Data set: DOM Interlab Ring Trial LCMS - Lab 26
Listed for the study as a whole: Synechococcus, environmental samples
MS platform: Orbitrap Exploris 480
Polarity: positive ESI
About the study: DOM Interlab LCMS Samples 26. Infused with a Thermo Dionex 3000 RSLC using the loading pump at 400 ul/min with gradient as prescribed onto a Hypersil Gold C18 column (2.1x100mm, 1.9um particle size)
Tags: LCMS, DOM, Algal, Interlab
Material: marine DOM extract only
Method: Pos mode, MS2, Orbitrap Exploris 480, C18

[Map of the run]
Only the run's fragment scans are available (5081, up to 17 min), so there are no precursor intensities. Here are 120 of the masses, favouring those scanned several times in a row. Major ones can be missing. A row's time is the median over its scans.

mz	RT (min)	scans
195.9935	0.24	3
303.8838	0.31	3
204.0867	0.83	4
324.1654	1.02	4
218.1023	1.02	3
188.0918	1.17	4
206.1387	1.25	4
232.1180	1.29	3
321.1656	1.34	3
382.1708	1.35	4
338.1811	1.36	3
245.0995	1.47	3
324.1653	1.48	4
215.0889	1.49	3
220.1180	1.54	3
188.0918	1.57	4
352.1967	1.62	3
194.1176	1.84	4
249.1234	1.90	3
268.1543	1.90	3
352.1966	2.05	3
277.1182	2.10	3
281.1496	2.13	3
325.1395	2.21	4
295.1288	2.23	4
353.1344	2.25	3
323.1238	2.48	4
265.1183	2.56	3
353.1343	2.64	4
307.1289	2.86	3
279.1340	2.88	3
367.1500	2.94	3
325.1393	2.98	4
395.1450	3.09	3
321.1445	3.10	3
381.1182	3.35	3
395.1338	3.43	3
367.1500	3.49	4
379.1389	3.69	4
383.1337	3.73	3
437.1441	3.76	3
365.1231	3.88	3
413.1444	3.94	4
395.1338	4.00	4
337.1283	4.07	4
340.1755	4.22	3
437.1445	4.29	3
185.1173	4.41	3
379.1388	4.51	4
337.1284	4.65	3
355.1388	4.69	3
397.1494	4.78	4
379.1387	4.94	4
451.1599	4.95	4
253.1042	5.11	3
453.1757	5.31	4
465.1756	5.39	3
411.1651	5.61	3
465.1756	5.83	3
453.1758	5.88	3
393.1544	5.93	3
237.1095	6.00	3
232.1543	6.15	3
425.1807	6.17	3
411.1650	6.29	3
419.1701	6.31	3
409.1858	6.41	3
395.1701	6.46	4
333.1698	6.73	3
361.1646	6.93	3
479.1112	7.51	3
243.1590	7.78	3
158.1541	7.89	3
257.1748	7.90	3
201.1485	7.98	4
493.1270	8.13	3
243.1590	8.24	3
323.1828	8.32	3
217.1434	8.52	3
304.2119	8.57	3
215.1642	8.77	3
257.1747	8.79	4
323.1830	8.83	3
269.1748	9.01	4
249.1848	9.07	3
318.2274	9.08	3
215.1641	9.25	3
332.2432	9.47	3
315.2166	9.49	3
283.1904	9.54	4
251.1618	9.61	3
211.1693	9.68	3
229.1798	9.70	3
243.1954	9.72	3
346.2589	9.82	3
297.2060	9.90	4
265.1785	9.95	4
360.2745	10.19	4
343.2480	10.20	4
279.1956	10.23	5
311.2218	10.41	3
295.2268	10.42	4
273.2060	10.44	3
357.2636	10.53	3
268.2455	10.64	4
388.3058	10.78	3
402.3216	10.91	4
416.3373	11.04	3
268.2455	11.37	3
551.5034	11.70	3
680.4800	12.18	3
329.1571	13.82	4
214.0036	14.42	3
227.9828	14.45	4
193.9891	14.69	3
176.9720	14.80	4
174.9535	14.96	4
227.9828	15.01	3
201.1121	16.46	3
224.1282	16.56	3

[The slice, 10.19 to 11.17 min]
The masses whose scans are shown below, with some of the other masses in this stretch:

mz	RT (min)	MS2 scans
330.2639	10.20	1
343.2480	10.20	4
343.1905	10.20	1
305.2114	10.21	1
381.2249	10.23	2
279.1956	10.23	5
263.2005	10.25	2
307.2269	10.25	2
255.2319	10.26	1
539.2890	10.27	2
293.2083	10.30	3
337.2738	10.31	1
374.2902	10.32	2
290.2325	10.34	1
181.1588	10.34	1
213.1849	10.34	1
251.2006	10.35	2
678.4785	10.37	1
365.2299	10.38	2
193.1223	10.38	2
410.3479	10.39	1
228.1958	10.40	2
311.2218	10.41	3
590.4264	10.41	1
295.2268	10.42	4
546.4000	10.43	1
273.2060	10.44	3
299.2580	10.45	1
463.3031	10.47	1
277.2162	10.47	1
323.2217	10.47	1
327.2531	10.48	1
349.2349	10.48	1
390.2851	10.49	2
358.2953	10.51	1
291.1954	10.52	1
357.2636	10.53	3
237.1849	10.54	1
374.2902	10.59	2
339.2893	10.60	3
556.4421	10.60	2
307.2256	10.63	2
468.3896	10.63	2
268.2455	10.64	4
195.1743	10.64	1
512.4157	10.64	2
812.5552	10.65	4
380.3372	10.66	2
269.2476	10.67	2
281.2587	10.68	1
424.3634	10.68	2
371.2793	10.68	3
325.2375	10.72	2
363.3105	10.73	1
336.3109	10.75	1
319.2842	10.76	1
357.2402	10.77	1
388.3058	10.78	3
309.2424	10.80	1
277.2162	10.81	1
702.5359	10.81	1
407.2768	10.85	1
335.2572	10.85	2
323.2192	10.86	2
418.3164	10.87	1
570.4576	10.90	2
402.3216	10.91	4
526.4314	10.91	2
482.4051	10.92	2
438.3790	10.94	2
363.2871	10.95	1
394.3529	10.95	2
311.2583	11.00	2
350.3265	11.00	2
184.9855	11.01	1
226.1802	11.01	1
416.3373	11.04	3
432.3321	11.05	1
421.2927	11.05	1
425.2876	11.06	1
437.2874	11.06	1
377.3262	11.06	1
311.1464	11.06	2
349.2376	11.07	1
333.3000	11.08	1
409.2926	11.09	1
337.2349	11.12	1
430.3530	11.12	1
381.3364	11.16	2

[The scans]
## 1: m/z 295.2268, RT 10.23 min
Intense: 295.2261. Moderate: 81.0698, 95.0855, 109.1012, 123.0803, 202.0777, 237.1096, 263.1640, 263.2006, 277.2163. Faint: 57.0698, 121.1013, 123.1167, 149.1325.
Composition C18H31O3+; not identified further. Estimated probability 1.00.
Peak formulas, by exact mass:
57.0698 = C4H9+
81.0698 = C6H9+
95.0855 = C7H11+
109.1012 = C8H13+
121.1013 = C9H13+
123.1167 = C9H15+
149.1325 = C11H17+
263.2006 = C17H27O2+
277.2163 = C18H29O2+
295.2261 = C18H31O3+ precursor

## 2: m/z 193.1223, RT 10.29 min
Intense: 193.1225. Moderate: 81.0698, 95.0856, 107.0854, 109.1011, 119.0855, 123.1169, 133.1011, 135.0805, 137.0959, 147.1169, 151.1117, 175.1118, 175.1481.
Composition C12H17O2+; not identified further. Estimated probability 1.00.
Peak formulas, by exact mass:
81.0698 = C6H9+
95.0856 = C7H11+
107.0854 = C8H11+
109.1011 = C8H13+
119.0855 = C9H11+
123.1169 = C9H15+
133.1011 = C10H13+
135.0805 = C9H11O+
137.0959 = C9H13O+
147.1169 = C11H15+
151.1117 = C10H15O+
175.1118 = C12H15O+
193.1225 = C12H17O2+ precursor

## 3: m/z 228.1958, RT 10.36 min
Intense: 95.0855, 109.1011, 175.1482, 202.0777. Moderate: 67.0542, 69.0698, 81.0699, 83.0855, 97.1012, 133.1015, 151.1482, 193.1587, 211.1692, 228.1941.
Composition C13H26NO2+; not identified further. Estimated probability 1.00.
Peak formulas, by exact mass:
67.0542 = C5H7+
69.0698 = C5H9+
81.0699 = C6H9+
83.0855 = C6H11+
95.0855 = C7H11+
97.1012 = C7H13+
109.1011 = C8H13+
133.1015 = C10H13+
151.1482 = C11H19+
175.1482 = C13H19+
193.1587 = C13H21O+
211.1692 = C13H23O2+
228.1941 = C13H26NO2+ precursor

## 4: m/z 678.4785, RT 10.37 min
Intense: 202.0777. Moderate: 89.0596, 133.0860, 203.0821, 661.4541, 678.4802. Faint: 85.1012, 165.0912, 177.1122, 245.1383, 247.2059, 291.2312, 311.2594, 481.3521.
C35H68NO11+; most likely C35H64O11 as [M+NH4]+. No structure assigned. Estimated probability 0.93.
Structure candidates for C35H64O11 [M+NH4]+, most likely first:
0.17 CCCCCCCCCc1ccc(OCCOCCOCCOCCOCCOCCOCCOCCOCCOCCO)cc1
0.04 CCCCCCC(C)(C)c1ccc(OCCOCCOCCOCCOCCOCCOCCOCCOCCOCCO)cc1
0.79 none of these
Peak formulas, by exact mass:
85.1012 = C6H13+
89.0596 = C4H9O2+
133.0860 = C6H13O3+
165.0912 = C10H13O2+
177.1122 = C8H17O4+
245.1383 = C12H21O5+
247.2059 = C17H27O+
291.2312 = C19H31O2+
678.4802 = C35H68NO11+ precursor

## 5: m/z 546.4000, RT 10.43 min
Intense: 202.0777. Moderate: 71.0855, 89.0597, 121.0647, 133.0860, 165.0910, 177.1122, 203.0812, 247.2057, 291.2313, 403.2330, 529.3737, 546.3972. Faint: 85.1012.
C29H56NO8+; most likely C29H52O8 as [M+NH4]+. No structure assigned. Estimated probability 0.98.
Structure candidates for C29H52O8 [M+NH4]+, most likely first:
0.10 CCCCCCC(C)(C)c1ccc(OCCOCCOCCOCCOCCOCCOCCO)cc1
0.10 CCCCCCCCCc1ccc(OCCOCCOCCOCCOCCOCCOCCO)cc1
0.80 none of these
Peak formulas, by exact mass:
71.0855 = C5H11+
85.1012 = C6H13+
121.0647 = C8H9O+
165.0910 = C10H13O2+
247.2057 = C17H27O+
291.2313 = C19H31O2+
403.2330 = C20H35O8+
529.3737 = C29H53O8+
546.3972 = C29H56NO8+ precursor

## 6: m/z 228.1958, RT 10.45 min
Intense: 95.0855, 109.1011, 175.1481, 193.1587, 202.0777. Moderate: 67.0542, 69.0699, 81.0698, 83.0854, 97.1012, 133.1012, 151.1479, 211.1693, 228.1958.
Composition C13H26NO2+; not identified further. Estimated probability 1.00.
Peak formulas, by exact mass:
67.0542 = C5H7+
69.0699 = C5H9+
81.0698 = C6H9+
83.0854 = C6H11+
95.0855 = C7H11+
97.1012 = C7H13+
109.1011 = C8H13+
133.1012 = C10H13+
151.1479 = C11H19+
175.1481 = C13H19+
193.1587 = C13H21O+
211.1693 = C13H23O2+
228.1958 = C13H26NO2+ precursor

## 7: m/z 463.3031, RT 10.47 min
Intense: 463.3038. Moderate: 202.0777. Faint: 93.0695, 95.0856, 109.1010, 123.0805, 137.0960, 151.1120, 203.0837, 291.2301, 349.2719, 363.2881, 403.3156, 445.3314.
Composition C25H44NaO6+; not identified further. Another ion of the same compound would help confirm this.

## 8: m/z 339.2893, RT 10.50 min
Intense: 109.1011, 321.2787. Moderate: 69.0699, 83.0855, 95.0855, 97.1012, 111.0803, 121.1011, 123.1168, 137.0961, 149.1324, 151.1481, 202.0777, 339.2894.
Composition C21H39O3+; not identified further. Estimated probability 0.99.
Peak formulas, by exact mass:
69.0699 = C5H9+
83.0855 = C6H11+
95.0855 = C7H11+
97.1012 = C7H13+
109.1011 = C8H13+
111.0803 = C7H11O+
121.1011 = C9H13+
123.1168 = C9H15+
137.0961 = C9H13O+
149.1324 = C11H17+
151.1481 = C11H19+
321.2787 = C21H37O2+
339.2894 = C21H39O3+ precursor

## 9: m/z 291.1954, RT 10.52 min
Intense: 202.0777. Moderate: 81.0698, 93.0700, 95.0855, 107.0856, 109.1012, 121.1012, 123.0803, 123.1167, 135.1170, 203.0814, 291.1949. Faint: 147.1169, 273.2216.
C18H27O3+; most likely C18H26O3 as [M+H]+. No structure assigned. Estimated probability 0.83.
Peak formulas, by exact mass:
81.0698 = C6H9+
93.0700 = C7H9+
95.0855 = C7H11+
107.0856 = C8H11+
109.1012 = C8H13+
121.1012 = C9H13+
123.1167 = C9H15+
135.1170 = C10H15+
147.1169 = C11H15+
291.1949 = C18H27O3+ precursor

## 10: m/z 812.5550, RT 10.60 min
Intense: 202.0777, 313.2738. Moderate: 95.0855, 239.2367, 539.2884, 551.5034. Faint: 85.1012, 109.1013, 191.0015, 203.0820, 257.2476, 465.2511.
SQDG 16:0_16:0, C41H78O12S, [M+NH4]+; sulfoquinovosyldiacylglycerol by its class-specific fragments.
Peak formulas, by exact mass:
95.0855 = C7H11+
109.1013 = C8H13+
239.2367 = C16H31O+
313.2738 = C19H37O3+
465.2511 = C22H41O8S+
539.2884 = C25H47O10S+
551.5034 = C35H67O4+

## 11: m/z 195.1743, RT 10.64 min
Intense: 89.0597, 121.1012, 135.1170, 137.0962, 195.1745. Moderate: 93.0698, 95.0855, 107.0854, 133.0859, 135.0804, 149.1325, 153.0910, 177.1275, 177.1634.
Composition C13H23O+; not identified further. Estimated probability 1.00.
Peak formulas, by exact mass:
93.0698 = C7H9+
95.0855 = C7H11+
107.0854 = C8H11+
121.1012 = C9H13+
135.1170 = C10H15+
137.0962 = C9H13O+
149.1325 = C11H17+
177.1634 = C13H21+
195.1745 = C13H23O+ precursor

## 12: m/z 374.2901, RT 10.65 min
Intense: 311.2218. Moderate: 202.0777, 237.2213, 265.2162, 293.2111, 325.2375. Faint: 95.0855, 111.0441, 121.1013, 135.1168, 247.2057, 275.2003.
C20H40NO5+; most likely C20H36O5 as [M+NH4]+. No structure assigned. Estimated probability 0.97.
Peak formulas, by exact mass:
95.0855 = C7H11+
111.0441 = C6H7O2+
237.2213 = C16H29O+
265.2162 = C17H29O2+
275.2003 = C18H27O2+
293.2111 = C18H29O3+
311.2218 = C18H31O4+
325.2375 = C19H33O4+

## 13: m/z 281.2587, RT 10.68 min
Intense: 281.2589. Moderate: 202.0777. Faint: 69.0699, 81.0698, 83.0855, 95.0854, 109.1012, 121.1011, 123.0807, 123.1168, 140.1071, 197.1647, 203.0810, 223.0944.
Fragments with one fitting formula: 140.1071 C8H14NO+, 123.1168 C9H15+, 121.1011 C9H13+, 109.1012 C8H13+, 95.0854 C7H11+, 83.0855 C6H11+, 81.0698 C6H9+, 69.0699 C5H9+.

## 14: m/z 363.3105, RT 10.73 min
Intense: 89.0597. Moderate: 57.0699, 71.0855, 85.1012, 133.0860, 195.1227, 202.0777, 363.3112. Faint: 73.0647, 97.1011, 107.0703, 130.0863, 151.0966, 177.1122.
C20H42O5, seen as [M+H]+. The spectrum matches 3,6,9,12-Tetraoxatetracosan-1-ol, CCCCCCCCCCCCOCCOCCOCCOCCO (MSI level 2). Branching and double-bond position are not determined by this spectrum.
Peak formulas, by exact mass:
57.0699 = C4H9+
71.0855 = C5H11+
73.0647 = C4H9O+
85.1012 = C6H13+
97.1011 = C7H13+
107.0703 = C4H11O3+
151.0966 = C6H15O4+
195.1227 = C8H19O5+
363.3112 = C20H43O5+ precursor

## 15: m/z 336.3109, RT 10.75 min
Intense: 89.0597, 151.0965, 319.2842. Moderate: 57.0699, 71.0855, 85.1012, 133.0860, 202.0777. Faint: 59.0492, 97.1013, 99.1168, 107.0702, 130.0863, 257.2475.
Likely Triethylene Glycol Monododecyl Ether, CCCCCCCCCCCCOCCOCCOCCO or a close isomer (C18H38O4, [M+NH4]+). Estimated probability 0.70.
Peak formulas, by exact mass:
57.0699 = C4H9+
71.0855 = C5H11+
85.1012 = C6H13+
99.1168 = C7H15+
107.0702 = C4H11O3+
151.0965 = C6H15O4+
319.2842 = C18H39O4+

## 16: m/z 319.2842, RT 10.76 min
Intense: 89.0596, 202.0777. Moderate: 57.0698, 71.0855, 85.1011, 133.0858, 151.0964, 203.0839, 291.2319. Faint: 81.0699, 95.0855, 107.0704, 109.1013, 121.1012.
Elutes with scan 15, and together they fit one molecule, C18H38O4, as [M+NH4]+ there and [M+H]+ here. The ion is then C18H39O4+.
Peak formulas, by exact mass:
57.0698 = C4H9+
71.0855 = C5H11+
81.0699 = C6H9+
85.1011 = C6H13+
95.0855 = C7H11+
107.0704 = C4H11O3+
109.1013 = C8H13+
121.1012 = C9H13+
151.0964 = C6H15O4+

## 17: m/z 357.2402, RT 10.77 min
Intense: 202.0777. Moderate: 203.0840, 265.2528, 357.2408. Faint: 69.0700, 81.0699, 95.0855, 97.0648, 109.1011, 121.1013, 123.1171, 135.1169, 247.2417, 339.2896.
Elutes with scan 15, and together they fit one molecule, C18H38O4, as [M+NH4]+ there and [M+K]+ here. That would make the ion C18H38KO4+.

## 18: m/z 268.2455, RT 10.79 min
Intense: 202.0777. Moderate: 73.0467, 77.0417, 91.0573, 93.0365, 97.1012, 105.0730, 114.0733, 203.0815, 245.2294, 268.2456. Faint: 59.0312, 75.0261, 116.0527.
No confident match or formula.

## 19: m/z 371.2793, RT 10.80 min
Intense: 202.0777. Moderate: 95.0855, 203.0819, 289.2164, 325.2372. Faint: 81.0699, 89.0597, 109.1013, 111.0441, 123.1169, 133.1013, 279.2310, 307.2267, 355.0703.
Ion formula probably C21H39O5+.

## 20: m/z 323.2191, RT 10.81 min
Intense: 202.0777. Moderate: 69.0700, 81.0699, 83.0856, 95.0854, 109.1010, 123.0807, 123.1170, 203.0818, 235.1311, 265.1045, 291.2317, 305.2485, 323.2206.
Ion formula probably C17H32NaO4+. This spectrum alone may not be enough to confirm it.

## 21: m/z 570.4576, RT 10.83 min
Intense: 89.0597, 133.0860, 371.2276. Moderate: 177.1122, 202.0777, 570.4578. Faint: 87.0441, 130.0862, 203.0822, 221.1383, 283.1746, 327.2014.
C29H64NO9+; most likely C29H60O9 as [M+NH4]+. No structure assigned. Estimated probability 0.95. Class: Organooxygen compounds.
Structure candidates for C29H60O9 [M+NH4]+, most likely first:
0.26 CCCCCCCCCCCC(C)OCCOCCOCCOCCOCCOCCOCCOCCO
0.14 CCCCCCCCCCCCCOCCOCCOCCOCCOCCOCCOCCOCCO
0.04 CCCCCCCCCCC(CC)OCCOCCOCCOCCOCCOCCOCCOCCO (in silico)
0.03 CCCCCCC(CCCCCC)OCCOCCOCCOCCOCCOCCOCCOCCO (in silico)
0.53 none of these
Peak formulas, by exact mass:
87.0441 = C4H7O2+
89.0597 = C4H9O2+
133.0860 = C6H13O3+
177.1122 = C8H17O4+
221.1383 = C10H21O5+
283.1746 = C12H27O7+
327.2014 = C14H31O8+
371.2276 = C16H35O9+
570.4578 = C29H64NO9+ precursor

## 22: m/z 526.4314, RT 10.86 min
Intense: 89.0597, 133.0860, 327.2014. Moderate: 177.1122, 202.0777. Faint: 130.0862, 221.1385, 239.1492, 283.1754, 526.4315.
C27H60NO8+; most likely C27H56O8 as [M+NH4]+. No structure assigned. Estimated probability 0.99.
Structure candidates for C27H56O8 [M+NH4]+, most likely first:
0.19 CCCCCCCCCCCCCOCCOCCOCCOCCOCCOCCOCCO
0.10 CCCCCCCCCCCC(C)OCCOCCOCCOCCOCCOCCOCCO (in silico)
0.71 none of these
Peak formulas, by exact mass:
239.1492 = C10H23O6+
283.1754 = C12H27O7+
327.2014 = C14H31O8+
526.4315 = C27H60NO8+ precursor

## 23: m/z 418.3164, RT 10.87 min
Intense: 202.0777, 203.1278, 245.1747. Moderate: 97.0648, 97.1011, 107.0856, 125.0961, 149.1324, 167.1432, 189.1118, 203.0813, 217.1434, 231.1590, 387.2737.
C22H44NO6+; most likely C22H40O6 as [M+NH4]+. No structure assigned. Estimated probability 0.94.
Peak formulas, by exact mass:
97.0648 = C6H9O+
97.1011 = C7H13+
107.0856 = C8H11+
125.0961 = C8H13O+
149.1324 = C11H17+
167.1432 = C11H19O+
189.1118 = C9H17O4+
203.1278 = C10H19O4+
217.1434 = C11H21O4+
231.1590 = C12H23O4+
245.1747 = C13H25O4+
387.2737 = C21H39O6+

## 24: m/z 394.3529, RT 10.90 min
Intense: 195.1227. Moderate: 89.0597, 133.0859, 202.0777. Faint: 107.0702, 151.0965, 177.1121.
C21H48NO5+; most likely C21H44O5 as [M+NH4]+. No structure assigned. Estimated probability 0.96. Class: Organooxygen compounds.
Structure candidates for C21H44O5 [M+NH4]+, most likely first:
0.18 2-[2-[2-(2-tridecoxyethoxy)ethoxy]ethoxy]ethanol, CCCCCCCCCCCCCOCCOCCOCCOCCO
0.03 CCCCCCCCCCCC(C)OCCOCCOCCOCCO (in silico)
0.79 none of these
Peak formulas, by exact mass:
107.0702 = C4H11O3+
151.0965 = C6H15O4+
195.1227 = C8H19O5+

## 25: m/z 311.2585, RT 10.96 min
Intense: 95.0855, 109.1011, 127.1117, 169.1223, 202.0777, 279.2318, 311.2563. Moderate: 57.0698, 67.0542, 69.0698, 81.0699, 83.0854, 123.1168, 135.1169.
Composition C19H35O3+; not identified further. Estimated probability 1.00.
Peak formulas, by exact mass:
57.0698 = C4H9+
67.0542 = C5H7+
69.0698 = C5H9+
81.0699 = C6H9+
83.0854 = C6H11+
95.0855 = C7H11+
109.1011 = C8H13+
123.1168 = C9H15+
127.1117 = C8H15O+
135.1169 = C10H15+
169.1223 = C10H17O2+
279.2318 = C18H31O2+
311.2563 = C19H35O3+ precursor

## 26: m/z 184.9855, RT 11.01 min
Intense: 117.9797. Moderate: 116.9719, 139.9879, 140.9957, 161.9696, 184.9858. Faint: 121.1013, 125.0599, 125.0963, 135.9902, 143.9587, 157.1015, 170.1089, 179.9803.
Likely inorganic or metal-containing ion. Estimated probability 0.80.

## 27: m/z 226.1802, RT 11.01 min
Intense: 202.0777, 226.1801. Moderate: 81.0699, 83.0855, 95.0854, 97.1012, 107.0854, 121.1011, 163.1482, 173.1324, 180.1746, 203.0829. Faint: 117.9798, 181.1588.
Composition C13H24NO2+; not identified further. Estimated probability 0.99.
Peak formulas, by exact mass:
81.0699 = C6H9+
83.0855 = C6H11+
95.0854 = C7H11+
97.1012 = C7H13+
107.0854 = C8H11+
121.1011 = C9H13+
163.1482 = C12H19+
173.1324 = C13H17+
180.1746 = C12H22N+
181.1588 = C12H21O+
226.1801 = C13H24NO2+ precursor

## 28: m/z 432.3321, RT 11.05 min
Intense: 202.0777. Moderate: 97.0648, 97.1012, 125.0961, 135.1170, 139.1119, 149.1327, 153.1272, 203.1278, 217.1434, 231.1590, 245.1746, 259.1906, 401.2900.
C23H46NO6+; most likely C23H42O6 as [M+NH4]+. No structure assigned. Estimated probability 0.91.
Peak formulas, by exact mass:
97.0648 = C6H9O+
97.1012 = C7H13+
125.0961 = C8H13O+
135.1170 = C10H15+
139.1119 = C9H15O+
149.1327 = C11H17+
153.1272 = C10H17O+
203.1278 = C10H19O4+
217.1434 = C11H21O4+
231.1590 = C12H23O4+
245.1746 = C13H25O4+
259.1906 = C14H27O4+
401.2900 = C22H41O6+

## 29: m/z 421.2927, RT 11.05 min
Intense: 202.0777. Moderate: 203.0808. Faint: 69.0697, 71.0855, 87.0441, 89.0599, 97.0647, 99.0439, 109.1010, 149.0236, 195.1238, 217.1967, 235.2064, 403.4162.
Composition C23H42NaO5+; not identified further. Another ion of the same compound would help confirm this.

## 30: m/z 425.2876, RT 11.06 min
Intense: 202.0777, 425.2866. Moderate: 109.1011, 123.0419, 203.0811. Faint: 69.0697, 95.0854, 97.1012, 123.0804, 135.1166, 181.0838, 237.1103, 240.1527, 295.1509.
Fragments with one fitting formula: 109.1011 C8H13+, 97.1012 C7H13+, 95.0854 C7H11+, 69.0697 C5H9+.

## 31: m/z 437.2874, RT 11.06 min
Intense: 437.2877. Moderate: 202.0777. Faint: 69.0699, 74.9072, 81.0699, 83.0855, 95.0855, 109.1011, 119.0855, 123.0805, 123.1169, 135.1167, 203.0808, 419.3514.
Comes out with scan 28, and the two masses fit one molecule, C23H42O6, as [M+NH4]+ there and [M+Na]+ here. So this ion is probably C23H42NaO6+.

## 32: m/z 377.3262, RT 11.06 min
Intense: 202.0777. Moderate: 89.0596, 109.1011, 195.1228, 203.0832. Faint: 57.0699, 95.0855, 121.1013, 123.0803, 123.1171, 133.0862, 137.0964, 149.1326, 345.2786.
C21H45O5+; most likely C21H44O5 as [M+H]+. No structure assigned.

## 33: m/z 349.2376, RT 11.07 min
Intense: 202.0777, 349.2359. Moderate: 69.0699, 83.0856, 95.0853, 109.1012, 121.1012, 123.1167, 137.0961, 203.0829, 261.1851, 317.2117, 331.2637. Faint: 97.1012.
Precursor loses CH4O to 317.2117. Fragments with one fitting formula: 137.0961 C9H13O+, 123.1167 C9H15+, 121.1012 C9H13+, 109.1012 C8H13+, 97.1012 C7H13+, 95.0853 C7H11+, 83.0856 C6H11+, 69.0699 C5H9+.

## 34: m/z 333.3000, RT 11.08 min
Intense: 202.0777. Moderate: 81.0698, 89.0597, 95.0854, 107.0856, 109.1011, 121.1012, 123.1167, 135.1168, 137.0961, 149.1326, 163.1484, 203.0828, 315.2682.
Ion formula probably C19H41O4+. Another ion of the same compound would help confirm this. Estimated probability 0.79.
Peak formulas, by exact mass:
81.0698 = C6H9+
95.0854 = C7H11+
107.0856 = C8H11+
109.1011 = C8H13+
121.1012 = C9H13+
123.1167 = C9H15+
135.1168 = C10H15+
137.0961 = C9H13O+
149.1326 = C11H17+
163.1484 = C12H19+

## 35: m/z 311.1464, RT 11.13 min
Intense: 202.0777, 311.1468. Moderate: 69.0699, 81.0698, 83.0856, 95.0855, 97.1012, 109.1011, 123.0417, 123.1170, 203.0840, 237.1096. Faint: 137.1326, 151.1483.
Ion formula probably C14H24NaO6+. Estimated probability 0.65.
Peak formulas, by exact mass:
69.0699 = C5H9+
81.0698 = C6H9+
83.0856 = C6H11+
95.0855 = C7H11+
97.1012 = C7H13+
109.1011 = C8H13+
123.0417 = C5H8NaO2+
123.1170 = C9H15+
137.1326 = C10H17+
151.1483 = C11H19+
237.1096 = C11H18NaO4+
311.1468 = C14H24NaO6+ precursor

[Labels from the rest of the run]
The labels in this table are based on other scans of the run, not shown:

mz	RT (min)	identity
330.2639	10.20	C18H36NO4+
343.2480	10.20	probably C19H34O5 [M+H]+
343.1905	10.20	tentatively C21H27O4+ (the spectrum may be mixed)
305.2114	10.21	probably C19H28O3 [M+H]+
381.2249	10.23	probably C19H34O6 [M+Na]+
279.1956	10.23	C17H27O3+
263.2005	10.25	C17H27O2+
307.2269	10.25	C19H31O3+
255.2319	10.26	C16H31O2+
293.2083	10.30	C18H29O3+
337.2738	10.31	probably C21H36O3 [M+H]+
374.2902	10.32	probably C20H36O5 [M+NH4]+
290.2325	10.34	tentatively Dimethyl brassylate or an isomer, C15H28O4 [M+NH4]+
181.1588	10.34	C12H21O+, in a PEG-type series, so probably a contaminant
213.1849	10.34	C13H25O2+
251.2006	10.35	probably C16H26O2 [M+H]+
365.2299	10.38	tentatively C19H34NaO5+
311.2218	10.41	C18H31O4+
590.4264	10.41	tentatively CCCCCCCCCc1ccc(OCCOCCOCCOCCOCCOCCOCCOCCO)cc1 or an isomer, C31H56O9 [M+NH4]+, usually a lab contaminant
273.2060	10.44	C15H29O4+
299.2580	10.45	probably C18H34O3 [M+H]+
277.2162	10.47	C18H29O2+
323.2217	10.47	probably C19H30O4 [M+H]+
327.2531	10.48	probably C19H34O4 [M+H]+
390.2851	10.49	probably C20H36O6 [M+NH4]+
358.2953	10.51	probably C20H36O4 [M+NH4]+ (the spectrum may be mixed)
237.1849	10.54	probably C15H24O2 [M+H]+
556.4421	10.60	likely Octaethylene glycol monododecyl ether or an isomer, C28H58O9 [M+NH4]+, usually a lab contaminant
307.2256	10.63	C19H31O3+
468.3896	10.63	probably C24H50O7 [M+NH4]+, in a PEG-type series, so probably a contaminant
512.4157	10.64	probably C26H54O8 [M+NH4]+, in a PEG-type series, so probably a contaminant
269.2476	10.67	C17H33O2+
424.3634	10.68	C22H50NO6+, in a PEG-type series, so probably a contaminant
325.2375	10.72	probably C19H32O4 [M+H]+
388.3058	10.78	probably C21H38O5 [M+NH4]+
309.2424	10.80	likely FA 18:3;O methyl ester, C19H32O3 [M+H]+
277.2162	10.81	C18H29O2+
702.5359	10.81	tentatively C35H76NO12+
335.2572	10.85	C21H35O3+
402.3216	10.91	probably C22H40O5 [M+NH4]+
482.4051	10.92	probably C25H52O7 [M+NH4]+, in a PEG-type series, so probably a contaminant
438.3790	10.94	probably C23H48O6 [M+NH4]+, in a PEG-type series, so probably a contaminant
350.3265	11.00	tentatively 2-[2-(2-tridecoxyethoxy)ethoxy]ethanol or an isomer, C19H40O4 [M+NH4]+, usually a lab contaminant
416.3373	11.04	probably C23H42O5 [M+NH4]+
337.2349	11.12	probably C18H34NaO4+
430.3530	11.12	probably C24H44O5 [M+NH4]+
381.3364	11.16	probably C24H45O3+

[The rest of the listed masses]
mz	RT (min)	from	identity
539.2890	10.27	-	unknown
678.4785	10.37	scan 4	probably C35H64O11 [M+NH4]+, in a PEG-type series, so probably a contaminant
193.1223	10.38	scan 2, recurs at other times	C12H17O2+ (perhaps background, or a peak's tail)
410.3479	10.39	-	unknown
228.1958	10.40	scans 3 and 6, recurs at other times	C13H26NO2+ (perhaps background, or a peak's tail)
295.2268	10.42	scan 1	C18H31O3+
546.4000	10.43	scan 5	probably C29H52O8 [M+NH4]+, in a PEG-type series, so probably a contaminant
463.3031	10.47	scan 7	probably C25H44NaO6+
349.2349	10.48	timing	probably [M+Na]+ of the molecule that gives 327.2531 (C19H34O4)
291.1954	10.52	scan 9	probably C18H26O3 [M+H]+
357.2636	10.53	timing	probably [M+H]+ of the molecule that gives 374.2902 (C20H36O5)
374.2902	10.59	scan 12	probably C20H36O5 [M+NH4]+
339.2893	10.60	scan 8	C21H39O3+
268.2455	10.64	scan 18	unknown
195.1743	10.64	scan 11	C13H23O+
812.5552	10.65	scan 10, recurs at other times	SQDG 16:0_16:0, C41H78O12S [M+NH4]+ (perhaps background, or a peak's tail)
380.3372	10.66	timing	probably [M+NH4]+ of the molecule that gives 363.3105 (putatively 3,6,9,12-Tetraoxatetracosan-1-ol or an isomer), usually a lab contaminant
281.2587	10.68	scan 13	unknown
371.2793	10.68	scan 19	tentatively C21H39O5+
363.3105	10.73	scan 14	putatively 3,6,9,12-Tetraoxatetracosan-1-ol or an isomer, C20H42O5 [M+H]+, usually a lab contaminant
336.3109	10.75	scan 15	likely Triethylene Glycol Monododecyl Ether or an isomer, C18H38O4 [M+NH4]+, usually a lab contaminant
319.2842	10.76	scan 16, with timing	probably [M+H]+ of the molecule that gives 336.3109 (likely Triethylene Glycol Monododecyl Ether or an isomer), usually a lab contaminant
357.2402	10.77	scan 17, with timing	probably [M+K]+ of the molecule that gives 336.3109 (likely Triethylene Glycol Monododecyl Ether or an isomer), usually a lab contaminant
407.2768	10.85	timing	probably [M+Na]+ of the molecule that gives 402.3216 (C22H40O5)
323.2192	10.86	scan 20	tentatively C17H32NaO4+
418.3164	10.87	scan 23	probably C22H40O6 [M+NH4]+
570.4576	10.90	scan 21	probably C29H60O9 [M+NH4]+, in a PEG-type series, so probably a contaminant
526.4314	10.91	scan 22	probably C27H56O8 [M+NH4]+, in a PEG-type series, so probably a contaminant
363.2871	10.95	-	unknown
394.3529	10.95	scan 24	probably C21H44O5 [M+NH4]+, in a PEG-type series, so probably a contaminant
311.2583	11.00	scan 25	C19H35O3+
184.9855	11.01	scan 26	probably an inorganic or metal-containing ion
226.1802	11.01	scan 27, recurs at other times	C13H24NO2+ (perhaps background, or a peak's tail)
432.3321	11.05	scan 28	probably C23H42O6 [M+NH4]+
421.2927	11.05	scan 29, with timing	probably [M+Na]+ of the molecule that gives 416.3373 (C23H42O5)
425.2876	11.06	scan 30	unknown
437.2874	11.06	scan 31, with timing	probably [M+Na]+ of the molecule that gives 432.3321 (C23H42O6)
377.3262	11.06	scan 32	probably C21H44O5 [M+H]+
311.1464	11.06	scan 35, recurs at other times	tentatively C14H24NaO6+ (perhaps background, or a peak's tail)
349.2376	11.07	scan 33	unknown
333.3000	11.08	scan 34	tentatively C19H41O4+
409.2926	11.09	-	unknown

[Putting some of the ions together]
- At 10.48 min, 2 masses probably come from one molecule, C19H34O4: 327.2531 [M+H]+ and 349.2349 [M+Na]+.
- At 10.59 min, 2 masses probably come from one molecule, C20H36O5: 374.2902 [M+NH4]+ and 357.2636 [M+H]+.
- At 10.73 min, 2 masses probably come from one molecule, putatively 3,6,9,12-Tetraoxatetracosan-1-ol or an isomer (C20H42O5), usually a lab contaminant: 363.3105 [M+H]+ and 380.3372 [M+NH4]+.
- At 10.75 min, 3 masses probably come from one molecule, likely Triethylene Glycol Monododecyl Ether or an isomer (C18H38O4), usually a lab contaminant: 336.3109 [M+NH4]+, 319.2842 [M+H]+ and 357.2402 [M+K]+.
- At 10.91 min, 2 masses probably come from one molecule, C22H40O5: 402.3216 [M+NH4]+ and 407.2768 [M+Na]+.
- At 11.04 min, 2 masses probably come from one molecule, C23H42O5: 416.3373 [M+NH4]+ and 421.2927 [M+Na]+.
- At 11.05 min, 2 masses probably come from one molecule, C23H42O6: 432.3321 [M+NH4]+ and 437.2874 [M+Na]+.